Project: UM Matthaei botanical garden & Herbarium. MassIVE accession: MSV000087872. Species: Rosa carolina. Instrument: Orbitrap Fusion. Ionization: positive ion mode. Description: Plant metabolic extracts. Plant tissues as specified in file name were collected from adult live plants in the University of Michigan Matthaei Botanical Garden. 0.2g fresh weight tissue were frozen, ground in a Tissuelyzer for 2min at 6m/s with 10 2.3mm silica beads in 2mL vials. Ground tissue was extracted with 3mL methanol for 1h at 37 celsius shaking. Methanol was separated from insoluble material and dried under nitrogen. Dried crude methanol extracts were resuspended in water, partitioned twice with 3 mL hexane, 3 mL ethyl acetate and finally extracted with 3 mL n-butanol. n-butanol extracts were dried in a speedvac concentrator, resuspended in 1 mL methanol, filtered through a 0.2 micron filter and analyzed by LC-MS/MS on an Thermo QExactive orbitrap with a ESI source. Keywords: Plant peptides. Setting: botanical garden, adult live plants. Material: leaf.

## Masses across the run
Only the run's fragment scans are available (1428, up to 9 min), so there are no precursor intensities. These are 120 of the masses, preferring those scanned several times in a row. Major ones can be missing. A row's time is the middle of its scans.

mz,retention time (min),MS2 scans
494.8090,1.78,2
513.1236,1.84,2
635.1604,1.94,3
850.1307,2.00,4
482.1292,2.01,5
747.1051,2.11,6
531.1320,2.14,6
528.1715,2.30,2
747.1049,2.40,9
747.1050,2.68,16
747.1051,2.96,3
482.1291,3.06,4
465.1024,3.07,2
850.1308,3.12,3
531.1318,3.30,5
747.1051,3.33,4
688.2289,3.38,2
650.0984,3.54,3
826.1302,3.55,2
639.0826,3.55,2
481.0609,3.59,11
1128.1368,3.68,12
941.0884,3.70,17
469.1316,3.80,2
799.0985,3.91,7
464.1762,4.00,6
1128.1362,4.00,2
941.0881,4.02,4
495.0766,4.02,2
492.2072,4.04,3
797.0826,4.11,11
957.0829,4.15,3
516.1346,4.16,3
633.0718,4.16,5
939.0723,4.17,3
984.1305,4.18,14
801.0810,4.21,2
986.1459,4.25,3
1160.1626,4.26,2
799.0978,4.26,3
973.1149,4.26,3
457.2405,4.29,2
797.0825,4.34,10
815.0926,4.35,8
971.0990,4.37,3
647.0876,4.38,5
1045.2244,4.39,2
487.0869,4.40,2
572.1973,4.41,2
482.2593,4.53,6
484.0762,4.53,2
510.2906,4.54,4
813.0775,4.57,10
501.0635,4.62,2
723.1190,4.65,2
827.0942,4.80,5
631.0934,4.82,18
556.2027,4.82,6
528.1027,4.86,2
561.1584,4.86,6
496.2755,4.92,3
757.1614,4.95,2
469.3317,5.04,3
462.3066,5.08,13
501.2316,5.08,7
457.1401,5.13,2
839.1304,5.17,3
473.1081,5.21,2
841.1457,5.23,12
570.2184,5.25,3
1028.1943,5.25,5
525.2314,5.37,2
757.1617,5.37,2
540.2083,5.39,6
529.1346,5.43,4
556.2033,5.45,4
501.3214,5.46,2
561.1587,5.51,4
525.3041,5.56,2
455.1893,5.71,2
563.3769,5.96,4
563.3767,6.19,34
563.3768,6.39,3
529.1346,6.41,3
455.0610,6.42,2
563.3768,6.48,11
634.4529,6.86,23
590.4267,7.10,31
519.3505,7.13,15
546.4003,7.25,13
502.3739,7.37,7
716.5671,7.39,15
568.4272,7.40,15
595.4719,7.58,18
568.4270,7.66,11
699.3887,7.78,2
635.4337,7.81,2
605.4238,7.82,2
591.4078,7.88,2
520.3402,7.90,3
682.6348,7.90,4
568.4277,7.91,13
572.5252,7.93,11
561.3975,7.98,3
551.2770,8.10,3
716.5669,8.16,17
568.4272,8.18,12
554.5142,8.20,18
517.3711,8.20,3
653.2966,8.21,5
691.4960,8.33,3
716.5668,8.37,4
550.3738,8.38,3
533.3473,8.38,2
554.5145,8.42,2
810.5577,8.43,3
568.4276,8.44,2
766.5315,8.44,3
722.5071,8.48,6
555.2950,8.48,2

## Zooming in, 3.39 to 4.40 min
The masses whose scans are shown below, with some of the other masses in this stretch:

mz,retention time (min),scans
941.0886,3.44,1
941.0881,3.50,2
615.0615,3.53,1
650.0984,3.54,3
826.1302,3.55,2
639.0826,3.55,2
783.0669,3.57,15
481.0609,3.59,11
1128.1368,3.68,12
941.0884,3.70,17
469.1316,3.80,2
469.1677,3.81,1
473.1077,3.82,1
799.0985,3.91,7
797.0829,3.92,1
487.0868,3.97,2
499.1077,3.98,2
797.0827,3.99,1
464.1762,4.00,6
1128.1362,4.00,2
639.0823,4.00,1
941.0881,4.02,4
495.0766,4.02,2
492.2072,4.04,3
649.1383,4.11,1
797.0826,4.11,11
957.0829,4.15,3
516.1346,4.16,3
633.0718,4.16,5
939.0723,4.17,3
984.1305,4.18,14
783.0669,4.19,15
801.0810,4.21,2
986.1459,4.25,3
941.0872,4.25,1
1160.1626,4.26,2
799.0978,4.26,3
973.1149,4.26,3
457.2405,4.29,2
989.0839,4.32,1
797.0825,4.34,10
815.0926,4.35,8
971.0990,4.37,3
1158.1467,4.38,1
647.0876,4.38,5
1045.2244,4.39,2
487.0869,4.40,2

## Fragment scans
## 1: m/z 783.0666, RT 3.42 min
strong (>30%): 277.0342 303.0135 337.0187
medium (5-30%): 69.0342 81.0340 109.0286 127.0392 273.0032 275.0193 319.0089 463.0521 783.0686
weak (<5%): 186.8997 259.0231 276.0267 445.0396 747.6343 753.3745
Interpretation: Ion C34H23O22+, likely [M+H]+ of C34H22O22; structure open. Estimated probability 0.72. Likely class: Tannins.
Peak formulas, by exact mass: 69.0342 C4H5O+; 81.0340 C5H5O+; 109.0286 C6H5O2+; 127.0392 C6H7O3+; 259.0231 C13H7O6+; 275.0193 C13H7O7+; 277.0342 C13H9O7+; 337.0187 C14H9O10+; 445.0396 C20H13O12+; 463.0521 C20H15O13+; 783.0686 C34H23O22+ precursor

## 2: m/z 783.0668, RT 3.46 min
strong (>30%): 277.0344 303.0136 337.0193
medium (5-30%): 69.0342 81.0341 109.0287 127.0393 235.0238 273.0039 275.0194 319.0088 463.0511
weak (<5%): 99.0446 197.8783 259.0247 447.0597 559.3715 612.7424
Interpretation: Ion C34H23O22+, likely [M+H]+ of C34H22O22; structure open. Estimated probability 0.72. Likely class: Tannins.
Peak formulas, by exact mass: 69.0342 C4H5O+; 81.0341 C5H5O+; 109.0287 C6H5O2+; 127.0393 C6H7O3+; 235.0238 C11H7O6+; 275.0194 C13H7O7+; 277.0344 C13H9O7+; 337.0193 C14H9O10+; 463.0511 C20H15O13+

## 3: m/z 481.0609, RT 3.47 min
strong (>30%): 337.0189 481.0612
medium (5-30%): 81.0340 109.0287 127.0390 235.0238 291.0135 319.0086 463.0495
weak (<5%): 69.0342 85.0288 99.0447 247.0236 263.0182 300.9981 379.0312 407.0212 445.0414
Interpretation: The ion is C20H17O14+. Estimated probability 0.96. Likely class: Tannins.
Peak formulas, by exact mass: 69.0342 C4H5O+; 81.0340 C5H5O+; 85.0288 C4H5O2+; 99.0447 C5H7O2+; 109.0287 C6H5O2+; 127.0390 C6H7O3+; 235.0238 C11H7O6+; 247.0236 C12H7O6+; 263.0182 C12H7O7+; 291.0135 C13H7O8+; 337.0189 C14H9O10+; 379.0312 C16H11O11+; 445.0414 C20H13O12+ loss of 2 H2O; 463.0495 C20H15O13+ loss of H2O; 481.0612 C20H17O14+ precursor

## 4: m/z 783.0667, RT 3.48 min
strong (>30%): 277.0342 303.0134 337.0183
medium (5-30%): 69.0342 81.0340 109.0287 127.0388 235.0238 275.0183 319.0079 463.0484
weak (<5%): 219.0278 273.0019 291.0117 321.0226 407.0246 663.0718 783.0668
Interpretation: Ion C34H23O22+, likely [M+H]+ of C34H22O22; structure open. Estimated probability 0.72. Likely class: Tannins.
Peak formulas, by exact mass: 69.0342 C4H5O+; 81.0340 C5H5O+; 109.0287 C6H5O2+; 127.0388 C6H7O3+; 235.0238 C11H7O6+; 275.0183 C13H7O7+; 277.0342 C13H9O7+; 337.0183 C14H9O10+; 783.0668 C34H23O22+ precursor

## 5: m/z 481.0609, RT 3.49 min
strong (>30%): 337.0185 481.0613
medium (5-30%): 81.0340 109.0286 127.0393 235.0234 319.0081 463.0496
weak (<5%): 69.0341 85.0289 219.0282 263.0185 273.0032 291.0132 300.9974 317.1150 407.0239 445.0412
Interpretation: The ion is C20H17O14+. Estimated probability 0.96. Likely class: Tannins.
Peak formulas, by exact mass: 69.0341 C4H5O+; 81.0340 C5H5O+; 85.0289 C4H5O2+; 109.0286 C6H5O2+; 127.0393 C6H7O3+; 219.0282 C11H7O5+; 235.0234 C11H7O6+; 263.0185 C12H7O7+; 291.0132 C13H7O8+; 337.0185 C14H9O10+; 407.0239 C17H11O12+ loss of C3H6O2; 445.0412 C20H13O12+ loss of 2 H2O; 463.0496 C20H15O13+ loss of H2O; 481.0613 C20H17O14+ precursor

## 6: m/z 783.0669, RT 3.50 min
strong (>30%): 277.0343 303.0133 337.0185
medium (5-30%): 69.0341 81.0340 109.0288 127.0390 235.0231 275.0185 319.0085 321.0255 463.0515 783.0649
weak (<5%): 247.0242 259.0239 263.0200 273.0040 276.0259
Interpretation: The ion is C34H23O22+. Estimated probability 0.99. Likely class: Tannins.
Peak formulas, by exact mass: 69.0341 C4H5O+; 81.0340 C5H5O+; 109.0288 C6H5O2+; 127.0390 C6H7O3+; 235.0231 C11H7O6+; 247.0242 C12H7O6+; 275.0185 C13H7O7+; 277.0343 C13H9O7+; 321.0255 C14H9O9+; 337.0185 C14H9O10+; 463.0515 C20H15O13+; 783.0649 C34H23O22+ precursor

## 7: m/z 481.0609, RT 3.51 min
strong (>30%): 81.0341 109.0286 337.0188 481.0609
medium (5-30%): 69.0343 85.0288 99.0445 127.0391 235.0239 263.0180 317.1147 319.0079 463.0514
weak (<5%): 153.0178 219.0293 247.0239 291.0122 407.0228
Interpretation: The ion is C20H17O14+. Estimated probability 0.96. Likely class: Tannins.
Peak formulas, by exact mass: 69.0343 C4H5O+; 81.0341 C5H5O+; 85.0288 C4H5O2+; 99.0445 C5H7O2+; 109.0286 C6H5O2+; 127.0391 C6H7O3+; 153.0178 C7H5O4+; 219.0293 C11H7O5+; 235.0239 C11H7O6+; 247.0239 C12H7O6+; 263.0180 C12H7O7+; 337.0188 C14H9O10+; 407.0228 C17H11O12+ loss of C3H6O2; 463.0514 C20H15O13+ loss of H2O; 481.0609 C20H17O14+ precursor

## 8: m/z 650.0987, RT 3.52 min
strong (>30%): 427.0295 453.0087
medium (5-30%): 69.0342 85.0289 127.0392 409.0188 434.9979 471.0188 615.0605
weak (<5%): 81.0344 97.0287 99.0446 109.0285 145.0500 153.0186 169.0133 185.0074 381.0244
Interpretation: Ion C27H24NO18+, likely [M+NH4]+ of C27H20O18; structure open. Estimated probability 0.98. Likely class: Tannins.
Peak formulas, by exact mass: 69.0342 C4H5O+; 85.0289 C4H5O2+; 127.0392 C6H7O3+; 153.0186 C7H5O4+; 427.0295 C20H11O11+; 471.0188 C21H11O13+; 615.0605 C27H19O17+ loss of H2O + NH3

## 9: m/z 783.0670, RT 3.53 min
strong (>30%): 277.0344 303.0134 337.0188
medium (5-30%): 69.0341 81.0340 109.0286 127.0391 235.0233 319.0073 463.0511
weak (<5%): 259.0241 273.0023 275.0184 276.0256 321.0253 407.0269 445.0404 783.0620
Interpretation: The ion is C34H23O22+. Estimated probability 0.99. Likely class: Tannins.
Peak formulas, by exact mass: 69.0341 C4H5O+; 81.0340 C5H5O+; 109.0286 C6H5O2+; 127.0391 C6H7O3+; 235.0233 C11H7O6+; 275.0184 C13H7O7+; 277.0344 C13H9O7+; 337.0188 C14H9O10+; 463.0511 C20H15O13+; 783.0620 C34H23O22+ precursor

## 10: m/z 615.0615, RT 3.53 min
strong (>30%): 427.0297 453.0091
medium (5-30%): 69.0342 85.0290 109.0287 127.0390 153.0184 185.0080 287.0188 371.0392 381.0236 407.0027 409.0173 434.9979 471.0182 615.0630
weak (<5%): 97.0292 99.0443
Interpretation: Comes out with scan 8, and together they fit one molecule, C27H20O18, as [M+NH4]+ there and [M+H-H2O]+ here. That would make the ion C27H19O17+.
Peak formulas, by exact mass: 69.0342 C4H5O+; 85.0290 C4H5O2+; 97.0292 C5H5O2+; 99.0443 C5H7O2+; 109.0287 C6H5O2+; 127.0390 C6H7O3+; 153.0184 C7H5O4+; 185.0080 C7H5O6+; 371.0392 C18H11O9+; 427.0297 C20H11O11+; 471.0182 C21H11O13+; 615.0630 C27H19O17+ precursor

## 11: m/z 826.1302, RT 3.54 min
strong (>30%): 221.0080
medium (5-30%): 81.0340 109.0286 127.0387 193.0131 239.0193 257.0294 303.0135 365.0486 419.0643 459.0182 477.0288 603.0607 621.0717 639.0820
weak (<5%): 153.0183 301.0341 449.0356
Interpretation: Ion C33H32NO24+, likely [M+NH4]+ of C33H28O24; structure open. Estimated probability 0.97. Likely class: Tannins.
Chance of each structure for C33H28O24 [M+NH4]+: O=C(OC1OC(CO)C2OC(=O)C34CC(=O)C(O)(OC35C(=O)OC3C(O)COC35O)C3(O)Oc5c(O)c(O)cc(c5C34)C(=O)OC1C2O)c1cc(O)c(O)c(O)c1, p=0.12; other, p=0.88
Peak formulas, by exact mass: 81.0340 C5H5O+; 109.0286 C6H5O2+; 127.0387 C6H7O3+; 193.0131 C9H5O5+; 239.0193 C10H7O7+; 257.0294 C10H9O8+; 459.0182 C20H11O13+; 477.0288 C20H13O14+; 603.0607 C26H19O17+; 621.0717 C26H21O18+; 639.0820 C26H23O19+

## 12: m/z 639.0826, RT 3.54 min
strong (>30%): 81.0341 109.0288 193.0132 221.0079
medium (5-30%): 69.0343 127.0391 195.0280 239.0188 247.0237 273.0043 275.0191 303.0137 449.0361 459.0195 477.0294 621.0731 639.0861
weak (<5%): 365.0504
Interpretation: Level 4: C26H23O19+.
Peak formulas, by exact mass: 69.0343 C4H5O+; 81.0341 C5H5O+; 109.0288 C6H5O2+; 127.0391 C6H7O3+; 193.0132 C9H5O5+; 195.0280 C9H7O5+; 239.0188 C10H7O7+; 247.0237 C12H7O6+; 275.0191 C13H7O7+; 365.0504 C16H13O10+; 449.0361 C19H13O13+; 459.0195 C20H11O13+; 477.0294 C20H13O14+; 621.0731 C26H21O18+ loss of H2O; 639.0861 C26H23O19+ precursor

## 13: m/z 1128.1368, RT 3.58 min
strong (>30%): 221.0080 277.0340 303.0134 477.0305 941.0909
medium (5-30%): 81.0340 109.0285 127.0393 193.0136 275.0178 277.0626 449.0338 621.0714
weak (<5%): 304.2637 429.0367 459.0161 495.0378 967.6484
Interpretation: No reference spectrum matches. No confident formula. Small ions: 127.0393 C6H7O3+, 109.0285 C6H5O2+, 81.0340 C5H5O+.

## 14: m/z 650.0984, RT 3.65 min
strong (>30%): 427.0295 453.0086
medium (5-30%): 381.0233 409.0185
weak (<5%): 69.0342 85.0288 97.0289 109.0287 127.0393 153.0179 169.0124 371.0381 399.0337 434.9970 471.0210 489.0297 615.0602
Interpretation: Ion C27H24NO18+, likely [M+NH4]+ of C27H20O18; structure open. Estimated probability 0.98. Likely class: Tannins.
Peak formulas, by exact mass: 127.0393 C6H7O3+; 427.0295 C20H11O11+

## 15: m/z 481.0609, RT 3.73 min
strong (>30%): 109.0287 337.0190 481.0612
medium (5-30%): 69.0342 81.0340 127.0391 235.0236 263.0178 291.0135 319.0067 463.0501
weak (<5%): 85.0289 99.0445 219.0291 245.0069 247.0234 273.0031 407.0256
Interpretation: The ion is C20H17O14+. Estimated probability 0.96. Likely class: Tannins.
Peak formulas, by exact mass: 69.0342 C4H5O+; 81.0340 C5H5O+; 85.0289 C4H5O2+; 99.0445 C5H7O2+; 109.0287 C6H5O2+; 127.0391 C6H7O3+; 219.0291 C11H7O5+; 235.0236 C11H7O6+; 247.0234 C12H7O6+; 263.0178 C12H7O7+; 291.0135 C13H7O8+; 337.0190 C14H9O10+; 407.0256 C17H11O12+ loss of C3H6O2; 463.0501 C20H15O13+ loss of H2O; 481.0612 C20H17O14+ precursor

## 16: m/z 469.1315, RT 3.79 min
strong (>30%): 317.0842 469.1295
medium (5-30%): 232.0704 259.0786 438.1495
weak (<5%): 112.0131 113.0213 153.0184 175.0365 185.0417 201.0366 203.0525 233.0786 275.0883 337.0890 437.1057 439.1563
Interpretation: Ion C19H26NaO12+, likely [M+Na]+ of C19H26O12; structure open. Estimated probability 1.00.
Peak formulas, by exact mass: 175.0365 C8H8NaO3+; 185.0417 C6H10NaO5+; 201.0366 C6H10NaO6+; 203.0525 C6H12NaO6+; 232.0704 C11H13NaO4+•; 259.0786 C9H16NaO7+; 317.0842 C11H18NaO9+; 469.1295 C19H26NaO12+ precursor

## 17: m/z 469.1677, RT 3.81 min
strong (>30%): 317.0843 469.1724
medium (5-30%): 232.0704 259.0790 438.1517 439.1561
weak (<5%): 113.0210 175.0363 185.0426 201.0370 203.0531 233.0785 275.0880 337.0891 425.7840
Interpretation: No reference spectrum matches. Formula candidates: C20H30NaO11+, score 0.67. The first would be C20H30O11 as [M+Na]+. If C20H30NaO11+: assigned ions: 439.1561 C19H28NaO10+, 337.0891 C14H18NaO8+, 317.0843 C11H18NaO9+, 259.0790 C9H16NaO7+, 233.0785 C11H14NaO4+, 203.0531 C6H12NaO6+, 201.0370 C6H10NaO6+, 185.0426 C6H10NaO5+, 175.0363 C8H8NaO3+. Precursor loses CH2O to 439.1561.

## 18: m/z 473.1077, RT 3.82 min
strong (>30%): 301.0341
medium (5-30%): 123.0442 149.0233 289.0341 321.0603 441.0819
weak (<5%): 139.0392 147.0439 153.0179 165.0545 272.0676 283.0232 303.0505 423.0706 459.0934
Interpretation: Tentative composition C23H21O11+. Estimated probability 0.64.
Peak formulas, by exact mass: 123.0442 C7H7O2+; 149.0233 C8H5O3+; 289.0341 C14H9O7+; 301.0341 C15H9O7+; 321.0603 C15H13O8+; 423.0706 C22H15O9+; 441.0819 C22H17O10+ loss of CH4O

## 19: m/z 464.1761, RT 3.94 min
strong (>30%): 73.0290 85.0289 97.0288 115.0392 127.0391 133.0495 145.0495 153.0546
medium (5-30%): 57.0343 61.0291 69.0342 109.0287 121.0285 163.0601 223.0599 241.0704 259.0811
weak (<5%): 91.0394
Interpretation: C19H26O12, seen as [M+NH4]+. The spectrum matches Gaultherin, COC(=O)c1ccccc1OC1OC(COC2OCC(O)C(O)C2O)C(O)C(O)C1O (MSI level 2). No standard was run, so an isomer is possible. Belongs to Organic oxygen compounds / Organooxygen compounds.
Peak formulas, by exact mass: 57.0343 C3H5O+; 61.0291 C2H5O2+; 69.0342 C4H5O+; 73.0290 C3H5O2+; 85.0289 C4H5O2+; 91.0394 C3H7O3+; 97.0288 C5H5O2+; 109.0287 C6H5O2+; 115.0392 C5H7O3+; 121.0285 C7H5O2+; 127.0391 C6H7O3+; 133.0495 C5H9O4+; 145.0495 C6H9O4+; 153.0546 C8H9O3+; 163.0601 C6H11O5+; 223.0599 C11H11O5+; 241.0704 C11H13O6+; 259.0811 C11H15O7+

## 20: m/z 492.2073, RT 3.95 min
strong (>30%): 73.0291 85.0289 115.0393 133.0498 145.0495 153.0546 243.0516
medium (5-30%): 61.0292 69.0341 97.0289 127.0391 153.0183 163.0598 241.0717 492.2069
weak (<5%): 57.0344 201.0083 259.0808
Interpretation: The ion is C21H34NO12+. Estimated probability 1.00.
Peak formulas, by exact mass: 57.0344 C3H5O+; 61.0292 C2H5O2+; 69.0341 C4H5O+; 73.0291 C3H5O2+; 85.0289 C4H5O2+; 97.0289 C5H5O2+; 115.0393 C5H7O3+; 127.0391 C6H7O3+; 133.0498 C5H9O4+; 145.0495 C6H9O4+; 153.0183 C7H5O4+; 153.0546 C8H9O3+; 163.0598 C6H11O5+; 241.0717 C11H13O6+; 243.0516 C13H9NO4+•; 259.0808 C11H15O7+; 492.2069 C21H34NO12+ precursor

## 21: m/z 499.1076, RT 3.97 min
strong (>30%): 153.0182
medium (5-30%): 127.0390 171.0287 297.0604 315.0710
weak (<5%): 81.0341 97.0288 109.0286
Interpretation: Tentatively COC(=O)c1cc(O)c(O)c(OC2OC(COC(=O)c3cc(O)c(O)c(O)c3)C(O)C(O)C2O)c1 or a related isomer (C21H22O14, [M+H]+). Estimated probability 0.53.
Peak formulas, by exact mass: 97.0288 C5H5O2+; 127.0390 C6H7O3+; 153.0182 C7H5O4+; 171.0287 C7H7O5+; 297.0604 C13H13O8+; 315.0710 C13H15O9+

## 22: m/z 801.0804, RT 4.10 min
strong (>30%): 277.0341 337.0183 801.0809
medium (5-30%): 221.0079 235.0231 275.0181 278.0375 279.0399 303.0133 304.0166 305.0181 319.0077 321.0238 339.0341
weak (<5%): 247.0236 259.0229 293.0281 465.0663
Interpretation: Ion C34H25O23+, likely [M+H]+ of C34H24O23; structure open. Estimated probability 0.78. Likely class: Tannins.
Peak formulas, by exact mass: 235.0231 C11H7O6+; 247.0236 C12H7O6+; 259.0229 C13H7O6+; 275.0181 C13H7O7+; 277.0341 C13H9O7+; 293.0281 C13H9O8+; 321.0238 C14H9O9+; 337.0183 C14H9O10+; 339.0341 C14H11O10+; 465.0663 C20H17O13+; 801.0809 C34H25O23+ precursor

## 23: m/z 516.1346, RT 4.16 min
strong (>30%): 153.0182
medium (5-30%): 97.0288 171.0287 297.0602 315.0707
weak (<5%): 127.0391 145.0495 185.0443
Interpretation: Tentatively COC(=O)c1cc(O)c(O)c(OC2OC(COC(=O)c3cc(O)c(O)c(O)c3)C(O)C(O)C2O)c1 or a related isomer (C21H22O14, [M+NH4]+). Estimated probability 0.52.
Peak formulas, by exact mass: 97.0288 C5H5O2+; 153.0182 C7H5O4+; 171.0287 C7H7O5+; 297.0602 C13H13O8+; 315.0707 C13H15O9+

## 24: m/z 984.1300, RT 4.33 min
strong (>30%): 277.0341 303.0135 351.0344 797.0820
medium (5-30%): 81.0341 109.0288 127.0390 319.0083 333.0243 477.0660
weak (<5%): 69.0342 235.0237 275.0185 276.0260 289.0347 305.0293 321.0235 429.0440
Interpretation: The ion is C42H34NO27+. Estimated probability 0.98. Likely class: Tannins.
Chance of each structure for C42H30O27 [M+NH4]+: COC(=O)C(=O)CC1C(=O)OC2C3COC(=O)c4cc(O)c(O)c(O)c4-c4c(cc(O)c(O)c4O)C(=O)OC2C(OC(=O)c2cc(O)c(O)c4c2C1C(=O)O4)C(OC(=O)c1cc(O)c(O)c(O)c1)O3, p=0.08; COC(=O)C1(O)C(=O)C2=C3C(=O)OC(C2O)C(C2OC(=O)c4cc(O)c(O)c(O)c4-c4c(cc(O)c(O)c4O)C(=O)OCC2OC(=O)c2cc(O)c(O)c(O)c2)OC(=O)c2cc(O)c(O)c(O)c2C31, p=0.04; other, p=0.88
Peak formulas, by exact mass: 81.0341 C5H5O+; 109.0288 C6H5O2+; 127.0390 C6H7O3+; 277.0341 C13H9O7+; 321.0235 C14H9O9+; 333.0243 C15H9O9+; 351.0344 C15H11O10+; 477.0660 C21H17O13+; 797.0820 C35H25O22+

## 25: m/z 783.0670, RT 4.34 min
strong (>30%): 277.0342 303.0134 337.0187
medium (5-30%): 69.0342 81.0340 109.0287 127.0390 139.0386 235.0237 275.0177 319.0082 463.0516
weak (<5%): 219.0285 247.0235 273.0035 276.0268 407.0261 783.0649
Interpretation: Ion C34H23O22+, likely [M+H]+ of C34H22O22; structure open. Estimated probability 0.72. Likely class: Tannins.
Peak formulas, by exact mass: 69.0342 C4H5O+; 81.0340 C5H5O+; 109.0287 C6H5O2+; 127.0390 C6H7O3+; 139.0386 C7H7O3+; 219.0285 C11H7O5+; 235.0237 C11H7O6+; 275.0177 C13H7O7+; 277.0342 C13H9O7+; 337.0187 C14H9O10+; 463.0516 C20H15O13+; 783.0649 C34H23O22+ precursor

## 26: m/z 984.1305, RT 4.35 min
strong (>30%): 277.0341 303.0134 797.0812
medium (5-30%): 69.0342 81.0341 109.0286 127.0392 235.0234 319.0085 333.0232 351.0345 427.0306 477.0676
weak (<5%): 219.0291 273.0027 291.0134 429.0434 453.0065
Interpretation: The ion is C42H34NO27+. Estimated probability 0.98. Likely class: Tannins.
Chance of each structure for C42H30O27 [M+NH4]+: COC(=O)C(=O)CC1C(=O)OC2C3COC(=O)c4cc(O)c(O)c(O)c4-c4c(cc(O)c(O)c4O)C(=O)OC2C(OC(=O)c2cc(O)c(O)c4c2C1C(=O)O4)C(OC(=O)c1cc(O)c(O)c(O)c1)O3, p=0.08; COC(=O)C1(O)C(=O)C2=C3C(=O)OC(C2O)C(C2OC(=O)c4cc(O)c(O)c(O)c4-c4c(cc(O)c(O)c4O)C(=O)OCC2OC(=O)c2cc(O)c(O)c(O)c2)OC(=O)c2cc(O)c(O)c(O)c2C31, p=0.04; other, p=0.88
Peak formulas, by exact mass: 69.0342 C4H5O+; 81.0341 C5H5O+; 109.0286 C6H5O2+; 127.0392 C6H7O3+; 219.0291 C11H7O5+; 235.0234 C11H7O6+; 277.0341 C13H9O7+; 291.0134 C13H7O8+; 333.0232 C15H9O9+; 351.0345 C15H11O10+; 427.0306 C20H11O11+; 477.0676 C21H17O13+; 797.0812 C35H25O22+

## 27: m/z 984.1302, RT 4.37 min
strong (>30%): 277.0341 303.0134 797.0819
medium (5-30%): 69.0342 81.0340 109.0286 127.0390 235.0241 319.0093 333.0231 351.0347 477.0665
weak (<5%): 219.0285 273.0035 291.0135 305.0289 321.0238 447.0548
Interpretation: The ion is C42H34NO27+. Estimated probability 0.98. Likely class: Tannins.
Chance of each structure for C42H30O27 [M+NH4]+: COC(=O)C(=O)CC1C(=O)OC2C3COC(=O)c4cc(O)c(O)c(O)c4-c4c(cc(O)c(O)c4O)C(=O)OC2C(OC(=O)c2cc(O)c(O)c4c2C1C(=O)O4)C(OC(=O)c1cc(O)c(O)c(O)c1)O3, p=0.08; COC(=O)C1(O)C(=O)C2=C3C(=O)OC(C2O)C(C2OC(=O)c4cc(O)c(O)c(O)c4-c4c(cc(O)c(O)c4O)C(=O)OCC2OC(=O)c2cc(O)c(O)c(O)c2)OC(=O)c2cc(O)c(O)c(O)c2C31, p=0.04; other, p=0.88
Peak formulas, by exact mass: 69.0342 C4H5O+; 81.0340 C5H5O+; 109.0286 C6H5O2+; 127.0390 C6H7O3+; 219.0285 C11H7O5+; 235.0241 C11H7O6+; 277.0341 C13H9O7+; 291.0135 C13H7O8+; 333.0231 C15H9O9+; 351.0347 C15H11O10+; 447.0548 C20H15O12+; 477.0665 C21H17O13+; 797.0819 C35H25O22+

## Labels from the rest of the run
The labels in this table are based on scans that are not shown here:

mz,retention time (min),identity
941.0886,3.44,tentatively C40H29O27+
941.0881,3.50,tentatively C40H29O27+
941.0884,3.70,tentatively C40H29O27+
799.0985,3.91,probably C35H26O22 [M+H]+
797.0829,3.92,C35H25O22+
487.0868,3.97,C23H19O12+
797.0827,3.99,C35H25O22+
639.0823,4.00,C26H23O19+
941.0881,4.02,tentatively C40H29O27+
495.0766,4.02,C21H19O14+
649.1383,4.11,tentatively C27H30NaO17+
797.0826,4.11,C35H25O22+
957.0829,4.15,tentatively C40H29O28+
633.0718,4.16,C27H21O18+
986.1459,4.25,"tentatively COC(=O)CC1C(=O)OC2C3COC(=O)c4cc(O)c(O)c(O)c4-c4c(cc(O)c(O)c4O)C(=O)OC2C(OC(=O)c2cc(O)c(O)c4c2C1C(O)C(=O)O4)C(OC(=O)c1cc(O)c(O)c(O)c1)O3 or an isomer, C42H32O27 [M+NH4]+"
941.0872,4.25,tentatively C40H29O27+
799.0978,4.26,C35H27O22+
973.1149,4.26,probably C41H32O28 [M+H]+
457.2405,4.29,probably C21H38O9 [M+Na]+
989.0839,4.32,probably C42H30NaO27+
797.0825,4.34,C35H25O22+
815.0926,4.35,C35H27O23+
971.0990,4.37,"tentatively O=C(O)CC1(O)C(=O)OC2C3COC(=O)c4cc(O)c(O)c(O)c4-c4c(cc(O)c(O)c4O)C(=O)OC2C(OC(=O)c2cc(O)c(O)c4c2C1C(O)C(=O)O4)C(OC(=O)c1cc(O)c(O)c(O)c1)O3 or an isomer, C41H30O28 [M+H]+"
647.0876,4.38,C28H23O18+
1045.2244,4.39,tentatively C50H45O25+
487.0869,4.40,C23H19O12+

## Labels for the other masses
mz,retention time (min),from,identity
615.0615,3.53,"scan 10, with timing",probably [M+H-H2O]+ of the molecule that gives 650.0984 (C27H20O18)
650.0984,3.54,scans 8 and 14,probably C27H20O18 [M+NH4]+
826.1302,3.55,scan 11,probably C33H28O24 [M+NH4]+
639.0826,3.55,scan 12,C26H23O19+
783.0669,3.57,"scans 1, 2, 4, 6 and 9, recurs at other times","probably C34H22O22 [M+H]+ (perhaps background, or a peak's tail)"
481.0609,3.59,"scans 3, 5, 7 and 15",C20H17O14+
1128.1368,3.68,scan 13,unlabelled
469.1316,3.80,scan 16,probably C19H26O12 [M+Na]+
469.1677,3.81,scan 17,unlabelled
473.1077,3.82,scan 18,tentatively C23H21O11+
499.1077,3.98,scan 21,"tentatively COC(=O)c1cc(O)c(O)c(OC2OC(COC(=O)c3cc(O)c(O)c(O)c3)C(O)C(O)C2O)c1 or an isomer, C21H22O14 [M+H]+"
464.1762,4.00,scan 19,"putatively Gaultherin or an isomer, C19H26O12 [M+NH4]+"
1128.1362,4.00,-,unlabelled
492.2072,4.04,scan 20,C21H34NO12+
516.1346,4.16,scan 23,"tentatively COC(=O)c1cc(O)c(O)c(OC2OC(COC(=O)c3cc(O)c(O)c(O)c3)C(O)C(O)C2O)c1 or an isomer, C21H22O14 [M+NH4]+"
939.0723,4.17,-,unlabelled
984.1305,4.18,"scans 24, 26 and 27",C42H34NO27+
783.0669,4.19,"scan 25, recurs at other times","probably C34H22O22 [M+H]+ (perhaps background, or a peak's tail)"
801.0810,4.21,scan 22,probably C34H24O23 [M+H]+
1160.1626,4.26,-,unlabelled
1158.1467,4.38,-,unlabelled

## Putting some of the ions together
- At 3.54 min, 2 masses probably come from one molecule, C27H20O18: 650.0984 [M+NH4]+ and 615.0615 [M+H-H2O]+.